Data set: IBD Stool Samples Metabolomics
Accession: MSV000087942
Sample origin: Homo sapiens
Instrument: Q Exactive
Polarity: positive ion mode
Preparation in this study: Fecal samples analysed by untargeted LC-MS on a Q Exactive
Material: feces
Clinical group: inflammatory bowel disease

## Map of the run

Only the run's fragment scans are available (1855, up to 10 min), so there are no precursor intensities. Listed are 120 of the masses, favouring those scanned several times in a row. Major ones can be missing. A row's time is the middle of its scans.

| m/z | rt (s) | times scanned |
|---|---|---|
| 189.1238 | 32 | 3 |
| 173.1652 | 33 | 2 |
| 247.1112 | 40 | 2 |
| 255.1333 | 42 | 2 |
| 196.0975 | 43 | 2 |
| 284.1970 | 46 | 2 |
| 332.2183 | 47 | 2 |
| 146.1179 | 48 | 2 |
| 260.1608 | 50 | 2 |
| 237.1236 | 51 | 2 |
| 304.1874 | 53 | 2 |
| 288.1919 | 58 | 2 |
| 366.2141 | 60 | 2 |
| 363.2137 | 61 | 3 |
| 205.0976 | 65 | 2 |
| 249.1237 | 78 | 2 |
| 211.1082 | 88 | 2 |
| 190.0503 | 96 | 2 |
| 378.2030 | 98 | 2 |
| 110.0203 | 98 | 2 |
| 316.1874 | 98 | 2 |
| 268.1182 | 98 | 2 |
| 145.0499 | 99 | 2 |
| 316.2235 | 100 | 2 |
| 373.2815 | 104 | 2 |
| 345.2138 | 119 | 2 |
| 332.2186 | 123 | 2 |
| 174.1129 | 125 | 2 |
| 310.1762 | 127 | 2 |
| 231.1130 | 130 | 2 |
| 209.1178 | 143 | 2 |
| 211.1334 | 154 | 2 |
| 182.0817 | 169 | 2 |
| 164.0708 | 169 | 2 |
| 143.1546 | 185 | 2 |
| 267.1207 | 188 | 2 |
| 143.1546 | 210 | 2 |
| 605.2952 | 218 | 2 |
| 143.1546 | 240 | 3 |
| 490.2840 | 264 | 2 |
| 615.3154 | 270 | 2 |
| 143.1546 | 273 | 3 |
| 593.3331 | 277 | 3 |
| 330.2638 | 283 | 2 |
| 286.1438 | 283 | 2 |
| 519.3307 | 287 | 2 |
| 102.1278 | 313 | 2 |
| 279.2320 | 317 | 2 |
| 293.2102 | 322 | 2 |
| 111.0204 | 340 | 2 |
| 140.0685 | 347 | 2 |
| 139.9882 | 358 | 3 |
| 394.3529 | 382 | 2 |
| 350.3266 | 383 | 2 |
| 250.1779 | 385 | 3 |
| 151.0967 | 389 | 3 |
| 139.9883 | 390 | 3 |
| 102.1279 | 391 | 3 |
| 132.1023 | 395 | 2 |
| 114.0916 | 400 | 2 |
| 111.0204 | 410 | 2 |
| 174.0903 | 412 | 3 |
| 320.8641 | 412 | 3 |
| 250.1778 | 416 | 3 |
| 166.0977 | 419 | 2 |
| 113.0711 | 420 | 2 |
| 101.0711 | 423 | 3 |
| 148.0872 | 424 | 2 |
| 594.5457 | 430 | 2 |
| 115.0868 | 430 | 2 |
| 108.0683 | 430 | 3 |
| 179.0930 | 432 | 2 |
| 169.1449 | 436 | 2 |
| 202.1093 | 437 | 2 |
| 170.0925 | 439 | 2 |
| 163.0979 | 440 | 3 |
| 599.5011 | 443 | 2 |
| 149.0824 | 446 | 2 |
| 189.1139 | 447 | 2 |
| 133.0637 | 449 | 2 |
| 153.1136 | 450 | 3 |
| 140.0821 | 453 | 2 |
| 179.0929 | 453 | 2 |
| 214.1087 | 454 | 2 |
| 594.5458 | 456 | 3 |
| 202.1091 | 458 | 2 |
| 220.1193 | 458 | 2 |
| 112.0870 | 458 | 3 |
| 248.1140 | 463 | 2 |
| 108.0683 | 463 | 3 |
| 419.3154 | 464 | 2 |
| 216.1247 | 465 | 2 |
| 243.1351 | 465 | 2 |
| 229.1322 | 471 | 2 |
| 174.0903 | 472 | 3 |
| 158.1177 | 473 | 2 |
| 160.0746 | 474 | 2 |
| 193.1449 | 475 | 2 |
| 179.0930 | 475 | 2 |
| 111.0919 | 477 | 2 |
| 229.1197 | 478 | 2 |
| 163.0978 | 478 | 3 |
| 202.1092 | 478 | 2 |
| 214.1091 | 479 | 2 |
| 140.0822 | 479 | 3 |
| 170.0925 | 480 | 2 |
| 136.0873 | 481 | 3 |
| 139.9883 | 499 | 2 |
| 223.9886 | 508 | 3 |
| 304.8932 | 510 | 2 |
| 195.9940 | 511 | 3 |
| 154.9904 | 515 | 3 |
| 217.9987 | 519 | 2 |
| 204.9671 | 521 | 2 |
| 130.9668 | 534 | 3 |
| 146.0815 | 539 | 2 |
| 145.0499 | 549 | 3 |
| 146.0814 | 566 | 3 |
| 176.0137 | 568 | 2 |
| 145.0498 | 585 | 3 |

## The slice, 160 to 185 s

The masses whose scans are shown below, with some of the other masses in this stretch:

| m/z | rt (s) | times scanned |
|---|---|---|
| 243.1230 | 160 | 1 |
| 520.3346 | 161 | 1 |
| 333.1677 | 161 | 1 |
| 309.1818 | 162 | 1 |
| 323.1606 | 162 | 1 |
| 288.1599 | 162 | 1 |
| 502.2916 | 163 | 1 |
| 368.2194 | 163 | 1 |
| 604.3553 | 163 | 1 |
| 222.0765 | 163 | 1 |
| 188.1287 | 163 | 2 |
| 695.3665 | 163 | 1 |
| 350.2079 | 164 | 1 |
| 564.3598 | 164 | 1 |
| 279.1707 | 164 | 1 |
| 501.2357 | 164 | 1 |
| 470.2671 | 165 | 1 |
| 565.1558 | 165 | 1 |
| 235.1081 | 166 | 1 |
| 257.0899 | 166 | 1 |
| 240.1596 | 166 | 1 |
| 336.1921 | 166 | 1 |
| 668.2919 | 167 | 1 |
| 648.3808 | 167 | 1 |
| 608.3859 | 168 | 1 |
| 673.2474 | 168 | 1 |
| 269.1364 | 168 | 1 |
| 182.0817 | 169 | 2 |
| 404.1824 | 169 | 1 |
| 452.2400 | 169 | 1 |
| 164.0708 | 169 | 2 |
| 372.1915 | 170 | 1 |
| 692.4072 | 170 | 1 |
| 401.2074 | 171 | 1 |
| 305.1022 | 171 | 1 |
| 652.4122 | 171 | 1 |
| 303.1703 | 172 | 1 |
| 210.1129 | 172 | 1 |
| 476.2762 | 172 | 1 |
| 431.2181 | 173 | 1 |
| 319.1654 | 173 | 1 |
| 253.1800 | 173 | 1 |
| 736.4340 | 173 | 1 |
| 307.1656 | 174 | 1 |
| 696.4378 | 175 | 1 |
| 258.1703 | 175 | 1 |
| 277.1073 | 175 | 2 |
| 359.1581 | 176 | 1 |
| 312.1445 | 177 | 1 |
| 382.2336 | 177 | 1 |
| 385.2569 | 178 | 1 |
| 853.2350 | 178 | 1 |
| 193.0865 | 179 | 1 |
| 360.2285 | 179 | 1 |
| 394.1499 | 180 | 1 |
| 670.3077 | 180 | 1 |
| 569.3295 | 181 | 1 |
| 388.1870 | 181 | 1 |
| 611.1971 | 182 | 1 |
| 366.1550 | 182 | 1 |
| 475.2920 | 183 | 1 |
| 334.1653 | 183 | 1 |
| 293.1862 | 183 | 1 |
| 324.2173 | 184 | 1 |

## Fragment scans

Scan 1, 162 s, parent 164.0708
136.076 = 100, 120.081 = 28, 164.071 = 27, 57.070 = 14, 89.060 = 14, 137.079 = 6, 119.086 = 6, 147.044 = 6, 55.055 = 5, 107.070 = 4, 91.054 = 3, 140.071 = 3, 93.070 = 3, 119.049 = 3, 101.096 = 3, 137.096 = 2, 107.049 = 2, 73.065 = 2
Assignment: Ion formula C9H10NO2+; adduct and structure open. Confidence 0.95.
Peaks:
- 55.055 = C4H7+
- 120.081 = C8H10N+
- 136.076 = C8H10NO+
- 147.044 = C9H7O2+
- 164.071 = C9H10NO2+ precursor

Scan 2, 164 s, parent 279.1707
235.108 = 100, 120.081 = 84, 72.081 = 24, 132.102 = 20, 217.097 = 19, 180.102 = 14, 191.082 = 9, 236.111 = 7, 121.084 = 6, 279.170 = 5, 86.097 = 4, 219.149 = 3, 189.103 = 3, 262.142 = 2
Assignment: Ion formula C15H23N2O3+; adduct and structure open. Confidence 1.00. Likely class: Carboxylic acids and derivatives.
Peaks:
- 72.081 = C4H10N+
- 86.097 = C5H12N+
- 120.081 = C8H10N+
- 132.102 = C6H14NO2+
- 180.102 = C10H14NO2+
- 191.082 = C10H11N2O2+
- 217.097 = C12H13N2O2+
- 235.108 = C12H15N2O3+
- 279.170 = C15H23N2O3+ precursor

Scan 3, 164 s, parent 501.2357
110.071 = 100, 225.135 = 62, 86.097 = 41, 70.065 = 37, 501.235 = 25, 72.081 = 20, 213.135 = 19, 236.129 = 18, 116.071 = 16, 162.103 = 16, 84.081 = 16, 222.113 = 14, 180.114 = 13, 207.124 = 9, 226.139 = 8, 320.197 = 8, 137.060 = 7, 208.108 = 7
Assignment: By mass alone: 162.103 C9H12N3+, 137.060 C8H9O2+, 116.071 C5H10NO2+, 110.071 C5H8N3+, 86.097 C5H12N+, 84.081 C5H10N+, 72.081 C4H10N+, 70.065 C4H8N+. Commonly read as 110.071 (histidine immonium), 86.097 (leucine or isoleucine immonium), 84.081 (lysine or pipecolate immonium), though other structures fit.

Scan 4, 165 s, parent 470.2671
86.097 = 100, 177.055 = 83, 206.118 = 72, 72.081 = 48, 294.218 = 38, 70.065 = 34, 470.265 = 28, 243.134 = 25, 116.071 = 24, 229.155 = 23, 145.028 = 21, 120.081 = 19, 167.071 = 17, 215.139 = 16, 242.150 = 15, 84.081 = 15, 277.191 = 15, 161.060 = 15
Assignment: Likely formula C26H35N3O5 ([M+H]+, ion C26H36N3O5+). This scan alone may not settle the call. Confidence 0.72.
Peaks:
- 70.065 = C4H8N+
- 72.081 = C4H10N+
- 84.081 = C5H10N+
- 86.097 = C5H12N+
- 116.071 = C5H10NO2+
- 120.081 = C8H10N+
- 145.028 = C9H5O2+
- 161.060 = C10H9O2+
- 167.071 = C9H11O3+
- 177.055 = C10H9O3+
- 206.118 = C12H16NO2+
- 215.139 = C10H19N2O3+
- 229.155 = C11H21N2O3+
- 242.150 = C11H20N3O3+
- 243.134 = C11H19N2O4+
- 277.191 = C16H25N2O2+
- 294.218 = C16H28N3O2+
- 470.265 = C26H36N3O5+ precursor

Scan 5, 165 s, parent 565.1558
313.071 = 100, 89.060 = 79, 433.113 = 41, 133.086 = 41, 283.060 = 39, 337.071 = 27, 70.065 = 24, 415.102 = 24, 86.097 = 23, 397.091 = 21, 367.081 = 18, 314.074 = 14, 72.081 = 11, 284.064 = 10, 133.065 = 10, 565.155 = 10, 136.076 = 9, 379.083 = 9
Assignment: Losses from the precursor: C5H8O4 to 433.113. By mass alone: 136.076 C8H10NO+, 133.086 C6H13O3+, 89.060 C4H9O2+, 86.097 C5H12N+, 72.081 C4H10N+, 70.065 C4H8N+. Commonly read as 133.086 (polyethylene glycol unit), 89.060 (polyethylene glycol unit), 86.097 (leucine or isoleucine immonium), though other structures fit.

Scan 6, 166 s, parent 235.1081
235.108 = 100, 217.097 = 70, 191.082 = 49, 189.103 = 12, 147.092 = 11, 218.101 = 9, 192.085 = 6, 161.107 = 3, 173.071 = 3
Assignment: Ion formula C12H15N2O3+; adduct and structure open. Confidence 1.00.
Peaks:
- 147.092 = C9H11N2+
- 161.107 = C10H13N2+
- 173.071 = C10H9N2O+
- 189.103 = C11H13N2O+
- 191.082 = C10H11N2O2+
- 217.097 = C12H13N2O2+
- 235.108 = C12H15N2O3+ precursor

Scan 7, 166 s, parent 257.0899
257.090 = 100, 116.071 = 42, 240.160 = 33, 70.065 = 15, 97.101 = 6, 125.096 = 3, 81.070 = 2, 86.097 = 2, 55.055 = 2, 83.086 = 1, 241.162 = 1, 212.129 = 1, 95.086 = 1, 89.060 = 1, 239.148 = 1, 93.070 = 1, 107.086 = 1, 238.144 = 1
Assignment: [M+Na]+ of C12H14N2O3; best candidate, uncertain: 4-(2-hydroxyethyl)-6,7-dimethyl-1H-quinoxaline-2,3-dione, Cc1cc2[nH]c(=O)c(=O)n(CCO)c2cc1C. This ion alone may not settle the call. Confidence 0.51.
Peaks:
- 55.055 = C4H7+
- 70.065 = C4H8N+
- 81.070 = C6H9+
- 116.071 = C5H10NO2+
- 125.096 = C8H13O+
- 257.090 = C12H14N2NaO3+ precursor

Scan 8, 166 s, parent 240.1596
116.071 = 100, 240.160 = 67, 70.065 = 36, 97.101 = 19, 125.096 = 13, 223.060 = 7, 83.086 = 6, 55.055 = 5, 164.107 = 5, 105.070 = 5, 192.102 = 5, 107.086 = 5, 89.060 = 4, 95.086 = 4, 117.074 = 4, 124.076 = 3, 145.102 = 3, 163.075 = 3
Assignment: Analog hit: 3-hydroxylauroyl proline | CCCCCCCCCC(O)CC(=O)N1CCCC1C(=O)O | [M+H-H2O]+ | delta -56.0626 | -C4H8. That gives C13H22NO3+. The formula is firmer than the structure.
Peaks:
- 55.055 = C4H7+
- 70.065 = C4H8N+
- 83.086 = C6H11+
- 95.086 = C7H11+
- 97.101 = C7H13+
- 107.086 = C8H11+
- 116.071 = C5H10NO2+
- 125.096 = C8H13O+
- 240.160 = C13H22NO3+ precursor

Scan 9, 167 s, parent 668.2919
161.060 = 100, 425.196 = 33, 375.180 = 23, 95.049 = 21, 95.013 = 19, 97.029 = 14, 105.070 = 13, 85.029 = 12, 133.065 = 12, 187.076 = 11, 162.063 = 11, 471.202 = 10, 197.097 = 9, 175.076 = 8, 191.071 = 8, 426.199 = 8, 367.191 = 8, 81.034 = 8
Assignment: Likely formula C32H42O14 ([M+NH4]+, ion C32H46NO14+). Confidence 0.99.
Peaks:
- 81.034 = C5H5O+
- 85.029 = C4H5O2+
- 95.013 = C5H3O2+
- 95.049 = C6H7O+
- 97.029 = C5H5O2+
- 105.070 = C8H9+
- 133.065 = C9H9O+
- 161.060 = C10H9O2+
- 175.076 = C11H11O2+
- 187.076 = C12H11O2+
- 191.071 = C11H11O3+
- 197.097 = C14H13O+
- 367.191 = C23H27O4+
- 375.180 = C21H27O6+
- 425.196 = C25H29O6+
- 471.202 = C26H31O8+
Candidates for C32H42O14 [M+NH4]+, with the chance of each:
- 47% CC1(C)OC2CC(=O)OCC23C1CC(=O)C1(C)C3CCC(C)(C(OC2OC(CO)C(O)C(O)C2O)c2ccoc2)C12OC2C(=O)O
- 8% Ichangin 4-glucoside, CC(C)(O)C1CC(=O)C2(C)C(CCC3(C)C(c4ccoc4)OC(=O)C4OC432)C12COC(=O)CC2OC1OC(CO)C(O)C(O)C1O
- 3% CC(C)(OC1OC(CO)C(O)C(O)C1O)C1CC(=O)C2(C)C(CCC3(C)C(c4ccoc4)OC(=O)C4OC432)C12COC(=O)CC2O
- 42% none of these

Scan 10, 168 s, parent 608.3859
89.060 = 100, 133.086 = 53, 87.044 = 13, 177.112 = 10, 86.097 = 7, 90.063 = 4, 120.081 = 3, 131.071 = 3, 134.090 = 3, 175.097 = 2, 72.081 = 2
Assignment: Ion formula C26H58NO14+; adduct and structure open. Confidence 0.99. Likely class: Organooxygen compounds.
Peaks:
- 87.044 = C4H7O2+
- 89.060 = C4H9O2+
- 133.086 = C6H13O3+
- 177.112 = C8H17O4+

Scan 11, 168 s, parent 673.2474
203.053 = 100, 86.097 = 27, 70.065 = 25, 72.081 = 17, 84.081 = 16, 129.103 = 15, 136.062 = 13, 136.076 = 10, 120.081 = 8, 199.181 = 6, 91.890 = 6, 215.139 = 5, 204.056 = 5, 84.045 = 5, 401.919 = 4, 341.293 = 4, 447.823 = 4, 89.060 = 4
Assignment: Comes out with scan 9, and together they fit one molecule, C32H42O14, as [M+NH4]+ there and [M+Na]+ here. Without that clue: By mass alone: 136.076 C8H10NO+, 136.062 C5H6N5+, 129.103 C6H13N2O+, 120.081 C8H10N+, 86.097 C5H12N+, 84.081 C5H10N+, 72.081 C4H10N+, 70.065 C4H8N+. Commonly read as 86.097 (leucine or isoleucine immonium), 84.081 (lysine or pipecolate immonium), 70.065 (proline immonium), though other structures fit.

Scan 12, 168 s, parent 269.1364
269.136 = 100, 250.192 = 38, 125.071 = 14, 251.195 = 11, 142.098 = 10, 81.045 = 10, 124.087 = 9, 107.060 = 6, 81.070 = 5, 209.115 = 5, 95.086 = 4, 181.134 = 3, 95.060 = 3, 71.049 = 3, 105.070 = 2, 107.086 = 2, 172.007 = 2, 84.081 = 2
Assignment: Tentative composition C12H22NaO5+. The call may need more than this one scan.

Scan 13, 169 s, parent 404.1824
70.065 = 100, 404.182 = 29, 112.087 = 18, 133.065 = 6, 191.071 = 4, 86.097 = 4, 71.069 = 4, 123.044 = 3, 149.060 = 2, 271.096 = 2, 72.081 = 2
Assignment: Tentative composition C20H26N3O6+. This ion alone may not settle the call. Confidence 0.61.
Peaks:
- 70.065 = C4H8N+
- 86.097 = C5H12N+
- 112.087 = C5H10N3+
- 133.065 = C9H9O+
- 191.071 = C11H11O3+
- 404.182 = C20H26N3O6+ precursor

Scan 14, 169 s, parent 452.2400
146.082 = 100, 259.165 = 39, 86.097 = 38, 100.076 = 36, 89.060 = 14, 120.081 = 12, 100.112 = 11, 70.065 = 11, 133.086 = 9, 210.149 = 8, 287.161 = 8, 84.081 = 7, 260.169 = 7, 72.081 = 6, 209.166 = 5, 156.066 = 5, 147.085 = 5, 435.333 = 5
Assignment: Likely formula C22H33N3O7 ([M+H]+, ion C22H34N3O7+). Confidence 0.86.
Peaks:
- 70.065 = C4H8N+
- 72.081 = C4H10N+
- 84.081 = C5H10N+
- 86.097 = C5H12N+
- 89.060 = C4H9O2+
- 100.076 = C5H10NO+
- 100.112 = C6H14N+
- 120.081 = C8H10N+
- 133.086 = C6H13O3+
- 146.082 = C6H12NO3+
- 156.066 = C7H10NO3+
- 209.166 = C12H21N2O+
- 210.149 = C12H20NO2+
- 259.165 = C12H23N2O4+
- 287.161 = C13H23N2O5+

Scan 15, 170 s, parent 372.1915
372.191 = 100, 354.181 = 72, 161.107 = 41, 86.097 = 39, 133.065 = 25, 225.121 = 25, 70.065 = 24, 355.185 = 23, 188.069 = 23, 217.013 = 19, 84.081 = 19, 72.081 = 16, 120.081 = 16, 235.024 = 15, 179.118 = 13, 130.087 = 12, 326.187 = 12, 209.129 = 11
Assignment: Tentative composition C20H26N3O4+. Confidence 0.80.
Peaks:
- 70.065 = C4H8N+
- 72.081 = C4H10N+
- 84.081 = C5H10N+
- 86.097 = C5H12N+
- 120.081 = C8H10N+
- 130.087 = C6H12NO2+
- 133.065 = C9H9O+
- 161.107 = C10H13N2+
- 179.118 = C10H15N2O+
- 209.129 = C11H17N2O2+
- 326.187 = C19H24N3O2+
- 354.181 = C20H24N3O3+
- 372.191 = C20H26N3O4+ precursor

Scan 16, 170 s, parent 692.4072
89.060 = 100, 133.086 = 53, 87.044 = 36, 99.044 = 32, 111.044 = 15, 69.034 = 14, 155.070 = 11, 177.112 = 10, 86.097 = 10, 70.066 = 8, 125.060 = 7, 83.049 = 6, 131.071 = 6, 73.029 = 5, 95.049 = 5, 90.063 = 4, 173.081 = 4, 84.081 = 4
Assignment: Likely formula C30H58O16 ([M+NH4]+, ion C30H62NO16+). Confidence 0.95.
Peaks:
- 69.034 = C4H5O+
- 73.029 = C3H5O2+
- 83.049 = C5H7O+
- 87.044 = C4H7O2+
- 89.060 = C4H9O2+
- 95.049 = C6H7O+
- 99.044 = C5H7O2+
- 111.044 = C6H7O2+
- 125.060 = C7H9O2+
- 131.071 = C6H11O3+
- 133.086 = C6H13O3+
- 155.070 = C8H11O3+
- 177.112 = C8H17O4+

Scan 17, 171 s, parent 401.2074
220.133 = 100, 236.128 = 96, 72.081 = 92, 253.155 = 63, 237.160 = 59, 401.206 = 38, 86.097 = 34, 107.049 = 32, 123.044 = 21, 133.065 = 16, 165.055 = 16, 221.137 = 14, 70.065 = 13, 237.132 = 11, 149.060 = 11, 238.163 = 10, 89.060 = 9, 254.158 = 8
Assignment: Likely formula C22H28N2O5 ([M+H]+, ion C22H29N2O5+). Confidence 0.88.
Peaks:
- 70.065 = C4H8N+
- 72.081 = C4H10N+
- 86.097 = C5H12N+
- 107.049 = C7H7O+
- 123.044 = C7H7O2+
- 133.065 = C9H9O+
- 149.060 = C9H9O2+
- 165.055 = C9H9O3+
- 220.133 = C13H18NO2+
- 236.128 = C13H18NO3+
- 237.160 = C13H21N2O2+
- 253.155 = C13H21N2O3+
- 401.206 = C22H29N2O5+ precursor
Candidates for C22H28N2O5 [M+H]+, with the chance of each:
- 22% O=C(CCc1ccc(O)cc1)NCCCCNC(=O)CCc1ccc(O)c(O)c1 (in silico)
- 78% none of these

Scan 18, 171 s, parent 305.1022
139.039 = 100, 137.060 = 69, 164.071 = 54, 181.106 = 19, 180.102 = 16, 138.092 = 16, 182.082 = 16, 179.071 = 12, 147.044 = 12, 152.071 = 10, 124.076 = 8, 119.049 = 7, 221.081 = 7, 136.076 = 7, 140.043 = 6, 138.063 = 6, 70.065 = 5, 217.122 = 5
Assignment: Likely formula C16H16O6 ([M+H]+, ion C16H17O6+). Confidence 0.94.
Peaks:
- 119.049 = C8H7O+
- 137.060 = C8H9O2+
- 139.039 = C7H7O3+
- 147.044 = C9H7O2+
- 179.071 = C10H11O3+
- 217.122 = C14H17O2+
- 221.081 = C12H13O4+
Candidates for C16H16O6 [M+H]+, with the chance of each:
- 34% Symplocosidin, COc1cc(C2Oc3cc(O)cc(O)c3CC2O)ccc1O
- 15% Meciadanol, COC1Cc2c(O)cc(O)cc2OC1c1ccc(O)c(O)c1
- 8% 4'-O-Methylcatechin, COc1ccc(C2Oc3cc(O)cc(O)c3CC2O)cc1O
- 7% COc1cc(O)cc(C2Oc3cc(O)cc(O)c3CC2O)c1
- 5% Cc1c(C2Oc3cc(O)cc(O)c3CC2O)ccc(O)c1O
- 31% none of these

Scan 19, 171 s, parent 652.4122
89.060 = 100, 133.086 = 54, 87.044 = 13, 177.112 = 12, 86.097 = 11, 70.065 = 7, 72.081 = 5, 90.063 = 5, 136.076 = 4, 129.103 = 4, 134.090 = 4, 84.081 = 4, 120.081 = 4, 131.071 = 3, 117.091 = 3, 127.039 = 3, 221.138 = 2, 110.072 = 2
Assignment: Likely HO-PEG14-OH, OCCOCCOCCOCCOCCOCCOCCOCCOCCOCCOCCOCCOCCOCCO (C28H58O15, [M+NH4]+). Confidence 0.83. Likely class: Organooxygen compounds.
Peaks:
- 87.044 = C4H7O2+
- 89.060 = C4H9O2+ (*CCOCCO)
- 133.086 = C6H13O3+ (*CCOCCOCCO)
- 177.112 = C8H17O4+ (*CCOCCOCCOCCO)
Candidates for C28H58O15 [M+NH4]+, with the chance of each:
- 83% HO-PEG14-OH, OCCOCCOCCOCCOCCOCCOCCOCCOCCOCCOCCOCCOCCOCCO
- 17% none of these

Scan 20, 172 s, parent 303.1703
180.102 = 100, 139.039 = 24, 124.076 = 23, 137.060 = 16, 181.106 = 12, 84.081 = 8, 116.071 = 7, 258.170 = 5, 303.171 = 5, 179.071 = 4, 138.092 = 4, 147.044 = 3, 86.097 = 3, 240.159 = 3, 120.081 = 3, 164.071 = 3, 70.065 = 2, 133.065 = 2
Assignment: Tentative composition C17H23N2O3+. Confidence 0.53.
Peaks:
- 84.081 = C5H10N+
- 116.071 = C5H10NO2+
- 124.076 = C7H10NO+
- 137.060 = C8H9O2+
- 139.039 = C7H7O3+
- 180.102 = C10H14NO2+
- 303.171 = C17H23N2O3+ precursor

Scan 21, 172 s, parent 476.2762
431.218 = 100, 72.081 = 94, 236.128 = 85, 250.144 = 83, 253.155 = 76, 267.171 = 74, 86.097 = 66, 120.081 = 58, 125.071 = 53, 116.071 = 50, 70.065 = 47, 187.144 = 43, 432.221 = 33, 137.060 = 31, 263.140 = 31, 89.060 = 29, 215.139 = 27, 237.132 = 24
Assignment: Losses from the precursor: C2H7N to 431.218. By mass alone: 125.071 C6H9N2O+, 120.081 C8H10N+, 116.071 C5H10NO2+, 89.060 C4H9O2+, 86.097 C5H12N+, 72.081 C4H10N+, 70.065 C4H8N+. Commonly read as 120.081 (phenylalanine immonium), 89.060 (polyethylene glycol unit), 86.097 (leucine or isoleucine immonium), though other structures fit. Formula candidates: C25H38N3O6+ 0.43.

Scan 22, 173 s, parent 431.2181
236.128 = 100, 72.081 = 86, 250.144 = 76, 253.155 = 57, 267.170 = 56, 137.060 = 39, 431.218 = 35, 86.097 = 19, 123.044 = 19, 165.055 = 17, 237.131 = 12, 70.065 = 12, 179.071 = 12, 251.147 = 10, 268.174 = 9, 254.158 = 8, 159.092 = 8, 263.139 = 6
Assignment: Likely formula C23H30N2O6 ([M+H]+, ion C23H31N2O6+). Confidence 0.98.
Peaks:
- 70.065 = C4H8N+
- 72.081 = C4H10N+
- 86.097 = C5H12N+
- 123.044 = C7H7O2+
- 137.060 = C8H9O2+
- 159.092 = C10H11N2+
- 165.055 = C9H9O3+
- 179.071 = C10H11O3+
- 236.128 = C13H18NO3+
- 250.144 = C14H20NO3+
- 253.155 = C13H21N2O3+
- 263.139 = C14H19N2O3+
- 267.170 = C14H23N2O3+
- 431.218 = C23H31N2O6+ precursor
Candidates for C23H30N2O6 [M+H]+, with the chance of each:
- 20% COc1cc(CCC(=O)NCCCCNC(=O)CCc2ccc(O)c(O)c2)ccc1O (in silico)
- 3% COc1ccc(CCC(=O)NCCCCNC(=O)CCc2ccc(O)c(O)c2)cc1O (in silico)
- 77% none of these

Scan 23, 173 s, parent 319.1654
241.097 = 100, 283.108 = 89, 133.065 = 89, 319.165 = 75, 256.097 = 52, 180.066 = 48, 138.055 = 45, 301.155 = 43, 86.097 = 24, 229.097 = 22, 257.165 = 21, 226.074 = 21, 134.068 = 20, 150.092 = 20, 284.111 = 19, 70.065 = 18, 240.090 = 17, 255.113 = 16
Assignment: Likely formula C17H22N2O4 ([M+H]+, ion C17H23N2O4+). Confidence 0.72.
Peaks:
- 70.065 = C4H8N+
- 86.097 = C5H12N+
- 133.065 = C9H9O+
- 138.055 = C7H8NO2+
- 150.092 = C9H12NO+
- 180.066 = C9H10NO3+
- 229.097 = C13H13N2O2+
- 240.090 = C14H12N2O2+•
- 241.097 = C14H13N2O2+
- 255.113 = C15H15N2O2+
- 256.097 = C15H14NO3+
- 257.165 = C16H21N2O+
- 301.155 = C17H21N2O3+
- 319.165 = C17H23N2O4+ precursor

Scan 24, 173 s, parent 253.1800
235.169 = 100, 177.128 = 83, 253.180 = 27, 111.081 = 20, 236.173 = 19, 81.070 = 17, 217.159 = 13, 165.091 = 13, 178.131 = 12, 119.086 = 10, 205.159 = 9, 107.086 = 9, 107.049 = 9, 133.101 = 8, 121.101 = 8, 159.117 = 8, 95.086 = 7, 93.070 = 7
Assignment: Likely formula C15H24O3 ([M+H]+, ion C15H25O3+). Confidence 0.98.
Peaks:
- 81.070 = C6H9+
- 93.070 = C7H9+
- 95.086 = C7H11+
- 107.049 = C7H7O+
- 107.086 = C8H11+
- 111.081 = C7H11O+
- 119.086 = C9H11+
- 121.101 = C9H13+
- 133.101 = C10H13+
- 159.117 = C12H15+
- 165.091 = C10H13O2+
- 177.128 = C12H17O+
- 205.159 = C14H21O+
- 217.159 = C15H21O+
- 235.169 = C15H23O2+
- 253.180 = C15H25O3+ precursor

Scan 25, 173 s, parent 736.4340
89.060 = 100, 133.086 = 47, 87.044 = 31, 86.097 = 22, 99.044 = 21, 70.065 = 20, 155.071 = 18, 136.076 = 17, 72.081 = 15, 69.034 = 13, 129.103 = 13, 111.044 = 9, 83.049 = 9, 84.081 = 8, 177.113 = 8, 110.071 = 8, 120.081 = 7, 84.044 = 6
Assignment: Tentative composition C32H66NO17+. Confidence 0.88.
Peaks:
- 69.034 = C4H5O+
- 83.049 = C5H7O+
- 87.044 = C4H7O2+
- 89.060 = C4H9O2+
- 99.044 = C5H7O2+
- 111.044 = C6H7O2+
- 133.086 = C6H13O3+
- 155.071 = C8H11O3+
- 177.113 = C8H17O4+

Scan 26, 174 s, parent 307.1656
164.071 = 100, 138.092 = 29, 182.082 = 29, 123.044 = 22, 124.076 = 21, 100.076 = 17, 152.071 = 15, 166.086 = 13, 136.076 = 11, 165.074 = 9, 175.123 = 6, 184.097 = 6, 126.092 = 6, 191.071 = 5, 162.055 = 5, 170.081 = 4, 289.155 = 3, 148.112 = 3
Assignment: Tentative composition C16H23N2O4+. Confidence 0.77.
Peaks:
- 100.076 = C5H10NO+
- 123.044 = C7H7O2+
- 124.076 = C7H10NO+
- 126.092 = C7H12NO+
- 136.076 = C8H10NO+
- 138.092 = C8H12NO+
- 152.071 = C8H10NO2+
- 162.055 = C9H8NO2+
- 164.071 = C9H10NO2+
- 166.086 = C9H12NO2+
- 175.123 = C11H15N2+
- 182.082 = C9H12NO3+
- 184.097 = C9H14NO3+
- 191.071 = C11H11O3+

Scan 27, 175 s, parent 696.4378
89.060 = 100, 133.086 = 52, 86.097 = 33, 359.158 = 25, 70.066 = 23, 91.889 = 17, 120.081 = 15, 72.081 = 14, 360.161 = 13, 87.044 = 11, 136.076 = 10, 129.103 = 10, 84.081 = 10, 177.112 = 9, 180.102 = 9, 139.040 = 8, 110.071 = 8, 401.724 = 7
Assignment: Tentative composition C30H66NO16+. Confidence 0.67.
Peaks:
- 87.044 = C4H7O2+
- 89.060 = C4H9O2+
- 133.086 = C6H13O3+
- 139.040 = C7H7O3+
- 177.112 = C8H17O4+
- 180.102 = C10H14NO2+
- 359.158 = C16H25NO8+•

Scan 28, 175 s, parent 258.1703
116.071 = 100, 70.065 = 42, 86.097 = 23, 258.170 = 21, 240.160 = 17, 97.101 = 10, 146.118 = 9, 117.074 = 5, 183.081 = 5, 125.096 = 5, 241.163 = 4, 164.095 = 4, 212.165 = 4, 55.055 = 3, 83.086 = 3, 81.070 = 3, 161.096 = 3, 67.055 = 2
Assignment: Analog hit: 3-hydroxylauroyl proline | CCCCCCCCCC(O)CC(=O)N1CCCC1C(=O)O | [M+H]+ | delta -56.0626 | -C4H8. Likely C13H23NO4, observed as [M+H]+. Most simply C4H8 fewer (shorter chain), position undetermined. The formula is firmer than the structure.
Peaks:
- 55.055 = C4H7+
- 70.065 = C4H8N+
- 81.070 = C6H9+
- 83.086 = C6H11+
- 97.101 = C7H13+
- 116.071 = C5H10NO2+
- 125.096 = C8H13O+
- 212.165 = C12H22NO2+
- 240.160 = C13H22NO3+
- 258.170 = C13H24NO4+ precursor

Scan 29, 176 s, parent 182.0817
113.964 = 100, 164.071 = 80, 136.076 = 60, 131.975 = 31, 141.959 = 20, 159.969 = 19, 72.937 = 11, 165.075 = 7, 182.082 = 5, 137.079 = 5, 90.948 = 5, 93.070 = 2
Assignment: Tentative composition C9H12NO3+. Some main peaks are unassigned, so the spectrum may be mixed.

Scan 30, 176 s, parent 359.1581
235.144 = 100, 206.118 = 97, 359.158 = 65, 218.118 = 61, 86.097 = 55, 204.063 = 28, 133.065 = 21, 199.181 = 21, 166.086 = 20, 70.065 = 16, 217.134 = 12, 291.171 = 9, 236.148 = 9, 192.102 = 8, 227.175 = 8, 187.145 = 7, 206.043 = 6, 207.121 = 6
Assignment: Likely formula C17H24N2O5 ([M+Na]+, ion C17H24N2NaO5+). This scan alone may not settle the call. Confidence 0.73.
Peaks:
- 70.065 = C4H8N+
- 86.097 = C5H12N+
- 133.065 = C9H9O+
- 166.086 = C9H12NO2+
- 187.145 = C9H19N2O2+
- 192.102 = C11H14NO2+
- 204.063 = C9H11NNaO3+
- 206.043 = C8H9NNaO4+
- 206.118 = C12H16NO2+
- 217.134 = C13H17N2O+
- 218.118 = C13H16NO2+
- 235.144 = C13H19N2O2+
- 291.171 = C16H23N2O3+
- 359.158 = C17H24N2NaO5+ precursor

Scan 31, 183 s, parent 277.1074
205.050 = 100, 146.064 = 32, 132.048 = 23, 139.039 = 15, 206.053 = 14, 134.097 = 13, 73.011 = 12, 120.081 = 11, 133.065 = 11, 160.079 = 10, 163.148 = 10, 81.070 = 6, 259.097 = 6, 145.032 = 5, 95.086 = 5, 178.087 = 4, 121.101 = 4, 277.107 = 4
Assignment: By mass alone: 139.039 C7H7O3+, 134.097 C9H12N+, 120.081 C8H10N+, 81.070 C6H9+.

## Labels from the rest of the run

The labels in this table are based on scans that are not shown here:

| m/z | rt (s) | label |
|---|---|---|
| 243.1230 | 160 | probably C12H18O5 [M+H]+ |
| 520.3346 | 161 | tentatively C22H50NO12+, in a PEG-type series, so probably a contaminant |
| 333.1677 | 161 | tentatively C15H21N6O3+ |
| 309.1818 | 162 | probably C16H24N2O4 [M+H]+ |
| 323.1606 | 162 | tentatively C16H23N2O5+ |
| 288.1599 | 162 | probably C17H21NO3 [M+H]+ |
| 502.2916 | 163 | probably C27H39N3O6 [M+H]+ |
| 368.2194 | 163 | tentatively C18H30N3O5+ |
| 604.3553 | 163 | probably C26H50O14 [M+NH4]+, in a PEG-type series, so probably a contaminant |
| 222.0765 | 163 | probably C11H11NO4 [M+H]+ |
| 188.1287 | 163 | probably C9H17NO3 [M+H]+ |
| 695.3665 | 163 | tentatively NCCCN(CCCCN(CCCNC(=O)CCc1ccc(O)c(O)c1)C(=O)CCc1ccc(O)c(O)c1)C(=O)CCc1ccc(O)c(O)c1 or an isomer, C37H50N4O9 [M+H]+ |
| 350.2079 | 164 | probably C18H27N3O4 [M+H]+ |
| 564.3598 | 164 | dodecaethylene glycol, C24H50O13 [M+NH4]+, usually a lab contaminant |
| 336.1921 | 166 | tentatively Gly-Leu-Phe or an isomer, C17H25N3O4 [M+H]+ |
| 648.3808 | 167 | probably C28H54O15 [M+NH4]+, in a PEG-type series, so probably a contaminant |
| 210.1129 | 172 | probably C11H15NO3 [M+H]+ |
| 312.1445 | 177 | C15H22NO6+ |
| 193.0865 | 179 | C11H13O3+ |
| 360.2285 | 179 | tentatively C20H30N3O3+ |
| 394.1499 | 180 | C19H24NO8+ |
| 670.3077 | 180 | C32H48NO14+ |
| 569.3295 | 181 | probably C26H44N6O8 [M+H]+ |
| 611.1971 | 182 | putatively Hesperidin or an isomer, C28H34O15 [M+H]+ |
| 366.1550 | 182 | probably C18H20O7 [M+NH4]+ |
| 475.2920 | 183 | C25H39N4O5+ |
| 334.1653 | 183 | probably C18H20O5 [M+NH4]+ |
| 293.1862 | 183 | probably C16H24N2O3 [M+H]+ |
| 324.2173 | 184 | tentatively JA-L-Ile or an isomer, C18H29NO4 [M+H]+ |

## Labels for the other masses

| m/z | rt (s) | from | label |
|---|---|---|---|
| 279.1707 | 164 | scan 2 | C15H23N2O3+ |
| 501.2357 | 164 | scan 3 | unlabelled |
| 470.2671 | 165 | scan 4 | probably C26H35N3O5 [M+H]+ |
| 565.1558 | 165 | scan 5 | unlabelled |
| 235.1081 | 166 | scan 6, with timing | probably [M+H]+ of the molecule that gives 257.0899 (C12H14N2O3) |
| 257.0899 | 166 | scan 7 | tentatively 4-(2-hydroxyethyl)-6,7-dimethyl-1H-quinoxaline-2,3-dione, C12H14N2O3 [M+Na]+ |
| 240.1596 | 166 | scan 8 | C13H22NO3+ |
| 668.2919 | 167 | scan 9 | probably C32H42O14 [M+NH4]+ |
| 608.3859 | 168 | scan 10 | C26H58NO14+, in a PEG-type series, so probably a contaminant |
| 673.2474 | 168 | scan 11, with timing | probably [M+Na]+ of the molecule that gives 668.2919 (C32H42O14) |
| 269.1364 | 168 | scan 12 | tentatively C12H22NaO5+ |
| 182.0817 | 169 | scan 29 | tentatively C9H12NO3+ (the spectrum may be mixed) |
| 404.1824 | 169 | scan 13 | tentatively C20H26N3O6+ |
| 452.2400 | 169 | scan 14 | probably C22H33N3O7 [M+H]+ |
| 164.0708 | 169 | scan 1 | C9H10NO2+ |
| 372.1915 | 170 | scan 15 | tentatively C20H26N3O4+ |
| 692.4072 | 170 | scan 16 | probably C30H58O16 [M+NH4]+, in a PEG-type series, so probably a contaminant |
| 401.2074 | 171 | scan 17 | probably C22H28N2O5 [M+H]+ |
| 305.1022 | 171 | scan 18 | probably C16H16O6 [M+H]+ |
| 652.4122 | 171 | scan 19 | likely HO-PEG14-OH, C28H58O15 [M+NH4]+, usually a lab contaminant |
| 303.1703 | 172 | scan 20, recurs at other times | tentatively C17H23N2O3+ (perhaps background, or a peak's tail) |
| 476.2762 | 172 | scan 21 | unlabelled |
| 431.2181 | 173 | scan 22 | probably C23H30N2O6 [M+H]+ |
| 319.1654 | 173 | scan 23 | probably C17H22N2O4 [M+H]+ |
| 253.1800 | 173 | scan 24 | probably C15H24O3 [M+H]+ |
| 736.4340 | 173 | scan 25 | tentatively C32H66NO17+, in a PEG-type series, so probably a contaminant |
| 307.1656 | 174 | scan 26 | tentatively C16H23N2O4+ |
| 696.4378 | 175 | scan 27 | tentatively C30H66NO16+, in a PEG-type series, so probably a contaminant |
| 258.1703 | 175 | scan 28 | probably C13H23NO4 [M+H]+ |
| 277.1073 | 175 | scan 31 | unlabelled |
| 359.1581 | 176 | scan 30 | probably C17H24N2O5 [M+Na]+ |
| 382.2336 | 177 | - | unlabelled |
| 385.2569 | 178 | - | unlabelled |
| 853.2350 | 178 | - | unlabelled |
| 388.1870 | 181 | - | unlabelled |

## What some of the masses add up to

- At 166 s, 2 masses probably come from one molecule, tentatively 4-(2-hydroxyethyl)-6,7-dimethyl-1H-quinoxaline-2,3-dione (C12H14N2O3): 257.0899 [M+Na]+ and 235.1081 [M+H]+.
- At 167 s, 2 masses probably come from one molecule, C32H42O14: 668.2919 [M+NH4]+ and 673.2474 [M+Na]+.